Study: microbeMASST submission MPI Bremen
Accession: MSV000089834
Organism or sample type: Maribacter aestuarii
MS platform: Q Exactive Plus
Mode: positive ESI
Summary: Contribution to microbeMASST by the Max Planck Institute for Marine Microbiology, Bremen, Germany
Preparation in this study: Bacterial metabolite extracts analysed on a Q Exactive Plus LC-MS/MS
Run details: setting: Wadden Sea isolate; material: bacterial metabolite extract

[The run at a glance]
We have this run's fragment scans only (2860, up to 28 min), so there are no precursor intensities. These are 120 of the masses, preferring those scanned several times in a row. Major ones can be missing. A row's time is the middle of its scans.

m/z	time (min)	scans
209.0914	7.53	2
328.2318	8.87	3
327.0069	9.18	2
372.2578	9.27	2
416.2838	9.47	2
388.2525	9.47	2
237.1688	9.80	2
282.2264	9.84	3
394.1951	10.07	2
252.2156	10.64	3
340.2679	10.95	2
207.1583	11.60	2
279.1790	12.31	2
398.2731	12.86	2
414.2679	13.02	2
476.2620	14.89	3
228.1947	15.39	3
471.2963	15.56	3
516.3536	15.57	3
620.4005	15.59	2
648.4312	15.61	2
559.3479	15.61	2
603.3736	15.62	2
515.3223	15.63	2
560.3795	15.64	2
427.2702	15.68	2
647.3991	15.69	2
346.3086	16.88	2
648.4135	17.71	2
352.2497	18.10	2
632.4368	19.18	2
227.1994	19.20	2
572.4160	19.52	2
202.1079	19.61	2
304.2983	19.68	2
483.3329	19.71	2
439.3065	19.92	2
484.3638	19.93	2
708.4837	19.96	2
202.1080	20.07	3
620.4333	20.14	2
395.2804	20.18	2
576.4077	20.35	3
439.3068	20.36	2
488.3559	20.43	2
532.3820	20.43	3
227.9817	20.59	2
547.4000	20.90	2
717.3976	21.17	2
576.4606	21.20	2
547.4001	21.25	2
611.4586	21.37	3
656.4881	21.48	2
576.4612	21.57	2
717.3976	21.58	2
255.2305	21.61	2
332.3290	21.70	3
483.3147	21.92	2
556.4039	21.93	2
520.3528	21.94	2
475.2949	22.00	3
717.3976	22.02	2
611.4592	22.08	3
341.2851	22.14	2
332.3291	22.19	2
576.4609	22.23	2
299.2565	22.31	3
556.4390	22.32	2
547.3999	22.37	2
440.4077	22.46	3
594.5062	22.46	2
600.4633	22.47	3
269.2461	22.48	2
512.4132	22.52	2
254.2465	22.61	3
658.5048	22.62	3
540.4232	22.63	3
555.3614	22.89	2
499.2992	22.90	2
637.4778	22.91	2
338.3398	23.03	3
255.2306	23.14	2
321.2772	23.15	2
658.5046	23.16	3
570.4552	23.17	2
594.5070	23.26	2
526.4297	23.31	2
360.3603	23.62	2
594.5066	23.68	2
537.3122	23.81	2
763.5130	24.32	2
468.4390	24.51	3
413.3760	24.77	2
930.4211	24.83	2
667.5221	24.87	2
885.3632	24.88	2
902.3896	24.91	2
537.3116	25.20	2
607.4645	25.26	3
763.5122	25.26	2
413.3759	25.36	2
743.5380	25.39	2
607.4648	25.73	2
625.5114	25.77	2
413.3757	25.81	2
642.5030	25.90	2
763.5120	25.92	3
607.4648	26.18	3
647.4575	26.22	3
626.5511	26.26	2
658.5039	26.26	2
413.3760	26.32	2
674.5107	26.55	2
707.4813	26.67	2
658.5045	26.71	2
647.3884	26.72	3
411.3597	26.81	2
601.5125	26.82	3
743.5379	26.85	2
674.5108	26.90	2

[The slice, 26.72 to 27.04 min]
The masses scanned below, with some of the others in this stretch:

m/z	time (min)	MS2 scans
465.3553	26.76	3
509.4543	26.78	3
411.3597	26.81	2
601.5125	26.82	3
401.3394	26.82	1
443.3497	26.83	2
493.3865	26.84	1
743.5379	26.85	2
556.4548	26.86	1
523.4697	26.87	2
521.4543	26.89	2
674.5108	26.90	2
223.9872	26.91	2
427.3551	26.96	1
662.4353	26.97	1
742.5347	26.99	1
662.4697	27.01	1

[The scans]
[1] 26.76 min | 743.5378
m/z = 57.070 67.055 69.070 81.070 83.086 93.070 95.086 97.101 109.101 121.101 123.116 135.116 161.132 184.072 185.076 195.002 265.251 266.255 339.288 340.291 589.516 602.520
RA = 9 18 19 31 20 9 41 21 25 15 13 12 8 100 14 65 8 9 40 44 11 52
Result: Composition C41H77NO8P+; not identified further. What was isolated is the M+1 isotope of that ion. Confidence 0.97.

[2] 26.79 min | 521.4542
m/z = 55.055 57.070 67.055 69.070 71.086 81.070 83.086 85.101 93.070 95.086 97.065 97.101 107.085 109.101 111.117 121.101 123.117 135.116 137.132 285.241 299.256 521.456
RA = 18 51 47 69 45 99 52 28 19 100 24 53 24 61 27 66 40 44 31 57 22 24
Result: C33H61O4+; most likely C33H62O5 as [M+H-H2O]+. No structure assigned. Confidence 0.91.
Fragment ions:
521.456 = precursor
137.132 = C10H17+
135.116 = C10H15+
121.101 = C9H13+
111.117 = C8H15+
109.101 = C8H13+
107.085 = C8H11+
97.101 = C7H13+
97.065 = C6H9O+
95.086 = C7H11+
93.070 = C7H9+
85.101 = C6H13+
83.086 = C6H11+
81.070 = C6H9+
71.086 = C5H11+
69.070 = C5H9+
67.055 = C5H7+
57.070 = C4H9+
55.055 = C4H7+

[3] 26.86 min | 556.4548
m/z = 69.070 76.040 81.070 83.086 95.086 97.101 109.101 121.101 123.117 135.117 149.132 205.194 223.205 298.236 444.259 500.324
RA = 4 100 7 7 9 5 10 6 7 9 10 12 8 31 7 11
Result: C32H62NO6+; most likely C32H61NO6 as [M+H]+. No structure assigned. Confidence 0.96. Likely class: Carboxylic acids and derivatives.
Ranked candidates for C32H61NO6 [M+H]+:
CC(C)CCCCCCCCCC(O)CC(=O)OC(CCCCCCCCCC(C)C)CC(=O)NCC(=O)O (in silico) (0.14)
not listed (0.86)
Fragment ions:
298.236 = C17H32NO3+
223.205 = C15H27O+
205.194 = C15H25+
149.132 = C11H17+
135.117 = C10H15+
121.101 = C9H13+
109.101 = C8H13+
97.101 = C7H13+
95.086 = C7H11+
83.086 = C6H11+
81.070 = C6H9+
76.040 = C2H6NO2+
69.070 = C5H9+

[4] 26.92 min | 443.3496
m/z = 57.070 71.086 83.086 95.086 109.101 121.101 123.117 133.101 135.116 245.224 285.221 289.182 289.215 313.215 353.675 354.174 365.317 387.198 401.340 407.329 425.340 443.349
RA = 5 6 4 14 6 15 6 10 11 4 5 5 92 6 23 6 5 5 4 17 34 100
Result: Composition C29H47O3+; not identified further. Confidence 0.99.
Fragment ions:
443.349 = precursor
425.340 = C29H45O2+
407.329 = C29H43O+
401.340 = C27H45O2+
313.215 = C21H29O2+
289.215 = C19H29O2+
285.221 = C20H29O+
135.116 = C10H15+
133.101 = C10H13+
121.101 = C9H13+
109.101 = C8H13+
95.086 = C7H11+
83.086 = C6H11+
71.086 = C5H11+
57.070 = C4H9+

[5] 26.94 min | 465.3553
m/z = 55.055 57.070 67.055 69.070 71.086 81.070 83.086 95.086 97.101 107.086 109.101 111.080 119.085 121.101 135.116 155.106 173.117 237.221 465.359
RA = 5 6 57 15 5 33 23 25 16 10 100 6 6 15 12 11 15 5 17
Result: Ion formula probably C28H49O5+. May be an in-source fragment. Confidence 0.53.
Fragment ions:
465.359 = precursor
237.221 = C16H29O+
173.117 = C9H17O3+
155.106 = C9H15O2+
135.116 = C10H15+
121.101 = C9H13+
119.085 = C9H11+
111.080 = C7H11O+
109.101 = C8H13+
107.086 = C8H11+
97.101 = C7H13+
95.086 = C7H11+
83.086 = C6H11+
81.070 = C6H9+
71.086 = C5H11+
69.070 = C5H9+
67.055 = C5H7+
57.070 = C4H9+
55.055 = C4H7+

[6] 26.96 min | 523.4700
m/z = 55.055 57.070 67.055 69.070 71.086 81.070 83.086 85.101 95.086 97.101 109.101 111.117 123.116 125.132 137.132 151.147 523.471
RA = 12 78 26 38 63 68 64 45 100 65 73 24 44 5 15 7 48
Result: Ion formula probably C33H63O4+. Confidence 0.66.
Fragment ions:
523.471 = precursor
151.147 = C11H19+
137.132 = C10H17+
125.132 = C9H17+
111.117 = C8H15+
109.101 = C8H13+
97.101 = C7H13+
95.086 = C7H11+
85.101 = C6H13+
83.086 = C6H11+
81.070 = C6H9+
71.086 = C5H11+
69.070 = C5H9+
67.055 = C5H7+
57.070 = C4H9+
55.055 = C4H7+

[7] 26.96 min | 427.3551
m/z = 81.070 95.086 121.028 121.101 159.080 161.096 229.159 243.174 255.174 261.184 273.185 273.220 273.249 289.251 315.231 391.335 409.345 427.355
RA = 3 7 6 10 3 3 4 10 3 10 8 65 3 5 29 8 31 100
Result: Composition C29H47O2+; not identified further. Confidence 0.99.
Fragment ions:
427.355 = precursor
409.345 = C29H45O+
391.335 = C29H43+
315.231 = C21H31O2+
289.251 = C20H33O+
273.220 = C19H29O+
273.185 = C18H25O2+
261.184 = C17H25O2+
255.174 = C18H23O+
243.174 = C17H23O+
229.159 = C16H21O+
161.096 = C11H13O+
159.080 = C11H11O+
121.101 = C9H13+
121.028 = C7H5O2+
95.086 = C7H11+
81.070 = C6H9+

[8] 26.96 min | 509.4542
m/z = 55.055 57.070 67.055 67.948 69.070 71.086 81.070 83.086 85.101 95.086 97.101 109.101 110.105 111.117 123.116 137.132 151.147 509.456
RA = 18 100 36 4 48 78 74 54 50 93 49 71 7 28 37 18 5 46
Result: Ion formula probably C32H61O4+.
Fragment ions:
509.456 = precursor
151.147 = C11H19+
137.132 = C10H17+
111.117 = C8H15+
109.101 = C8H13+
97.101 = C7H13+
95.086 = C7H11+
85.101 = C6H13+
83.086 = C6H11+
81.070 = C6H9+
71.086 = C5H11+
69.070 = C5H9+
67.055 = C5H7+
57.070 = C4H9+
55.055 = C4H7+

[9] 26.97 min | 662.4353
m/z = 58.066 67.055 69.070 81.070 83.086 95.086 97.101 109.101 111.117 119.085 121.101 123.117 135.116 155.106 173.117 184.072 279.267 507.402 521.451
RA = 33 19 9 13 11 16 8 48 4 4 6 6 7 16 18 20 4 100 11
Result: C34H65NO9P+; most likely C34H64NO9P as [M+H]+. No structure assigned. Confidence 0.93.
Fragment ions:
507.402 = C31H55O5+
184.072 = C5H15NO4P+
173.117 = C9H17O3+
155.106 = C9H15O2+
135.116 = C10H15+
121.101 = C9H13+
119.085 = C9H11+
111.117 = C8H15+
109.101 = C8H13+
97.101 = C7H13+
95.086 = C7H11+
83.086 = C6H11+
81.070 = C6H9+
69.070 = C5H9+
67.055 = C5H7+
58.066 = C3H8N+

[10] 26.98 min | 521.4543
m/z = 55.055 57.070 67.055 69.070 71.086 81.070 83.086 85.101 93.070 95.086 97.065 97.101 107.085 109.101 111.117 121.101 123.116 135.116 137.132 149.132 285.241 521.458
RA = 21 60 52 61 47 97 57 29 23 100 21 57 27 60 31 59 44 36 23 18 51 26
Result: C33H61O4+; most likely C33H62O5 as [M+H-H2O]+. No structure assigned. Confidence 0.92.
Fragment ions:
521.458 = precursor
149.132 = C11H17+
137.132 = C10H17+
135.116 = C10H15+
121.101 = C9H13+
111.117 = C8H15+
109.101 = C8H13+
107.085 = C8H11+
97.101 = C7H13+
97.065 = C6H9O+
95.086 = C7H11+
93.070 = C7H9+
85.101 = C6H13+
83.086 = C6H11+
81.070 = C6H9+
71.086 = C5H11+
69.070 = C5H9+
67.055 = C5H7+
57.070 = C4H9+
55.055 = C4H7+

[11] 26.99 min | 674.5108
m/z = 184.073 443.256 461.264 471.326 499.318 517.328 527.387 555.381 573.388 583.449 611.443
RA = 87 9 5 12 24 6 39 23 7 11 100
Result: Formula only (level 4): ion C37H73NO7P+; adduct uncertain.
Fragment ions:
611.443 = C35H64O6P+
583.449 = C34H64O5P+
527.387 = C30H56O5P+
517.328 = C27H50O7P+
184.073 = C5H15NO4P+

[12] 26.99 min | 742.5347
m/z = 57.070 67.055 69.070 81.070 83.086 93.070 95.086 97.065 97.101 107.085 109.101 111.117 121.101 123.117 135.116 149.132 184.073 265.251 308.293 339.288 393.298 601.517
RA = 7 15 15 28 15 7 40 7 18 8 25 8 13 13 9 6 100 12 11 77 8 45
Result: Composition C41H77NO8P+; not identified further. Confidence 1.00. Likely class: Glycerophospholipids.
Fragment ions:
601.517 = C39H69O4+
184.073 = C5H15NO4P+
149.132 = C11H17+
135.116 = C10H15+
121.101 = C9H13+
111.117 = C8H15+
109.101 = C8H13+
107.085 = C8H11+
97.101 = C7H13+
97.065 = C6H9O+
95.086 = C7H11+
93.070 = C7H9+
83.086 = C6H11+
81.070 = C6H9+
69.070 = C5H9+
67.055 = C5H7+
57.070 = C4H9+

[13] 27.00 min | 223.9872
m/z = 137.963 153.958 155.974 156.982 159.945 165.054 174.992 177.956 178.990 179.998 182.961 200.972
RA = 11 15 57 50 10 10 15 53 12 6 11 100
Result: Reads as inorganic or metal-containing ion. Confidence 0.80.

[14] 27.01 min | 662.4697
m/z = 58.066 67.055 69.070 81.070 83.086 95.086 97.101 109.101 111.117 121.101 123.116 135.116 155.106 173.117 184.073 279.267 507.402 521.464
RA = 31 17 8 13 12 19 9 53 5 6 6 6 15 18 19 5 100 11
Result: Composition C35H69NO8P+; not identified further. Confidence 0.90.
Fragment ions:
507.402 = C31H55O5+
279.267 = C19H35O+
184.073 = C5H15NO4P+
173.117 = C9H17O3+
155.106 = C9H15O2+
135.116 = C10H15+
121.101 = C9H13+
111.117 = C8H15+
109.101 = C8H13+
97.101 = C7H13+
95.086 = C7H11+
83.086 = C6H11+
81.070 = C6H9+
69.070 = C5H9+
67.055 = C5H7+
58.066 = C3H8N+

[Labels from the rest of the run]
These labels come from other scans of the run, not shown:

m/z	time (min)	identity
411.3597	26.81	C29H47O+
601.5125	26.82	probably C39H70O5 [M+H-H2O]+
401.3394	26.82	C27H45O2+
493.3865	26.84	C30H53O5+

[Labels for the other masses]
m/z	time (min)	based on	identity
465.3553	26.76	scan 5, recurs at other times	tentatively C28H49O5+ (perhaps background, or a peak's tail)
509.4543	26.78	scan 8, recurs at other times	tentatively C32H61O4+ (perhaps background, or a peak's tail)
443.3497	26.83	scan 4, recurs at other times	C29H47O3+ (perhaps background, or a peak's tail)
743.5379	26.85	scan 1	perhaps an isotope peak of C41H77NO8P+
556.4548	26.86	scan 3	probably C32H61NO6 [M+H]+
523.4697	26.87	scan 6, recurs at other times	tentatively C33H63O4+ (perhaps background, or a peak's tail)
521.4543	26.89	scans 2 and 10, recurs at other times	probably C33H62O5 [M+H-H2O]+ (perhaps background, or a peak's tail)
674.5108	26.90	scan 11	C37H73NO7P+
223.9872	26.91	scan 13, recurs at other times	probably an inorganic or metal-containing ion (perhaps background, or a peak's tail)
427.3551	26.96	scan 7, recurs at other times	C29H47O2+ (perhaps background, or a peak's tail)
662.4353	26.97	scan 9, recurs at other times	probably C34H64NO9P [M+H]+ (perhaps background, or a peak's tail)
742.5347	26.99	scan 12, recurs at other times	C41H77NO8P+ (perhaps background, or a peak's tail)
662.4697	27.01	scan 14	C35H69NO8P+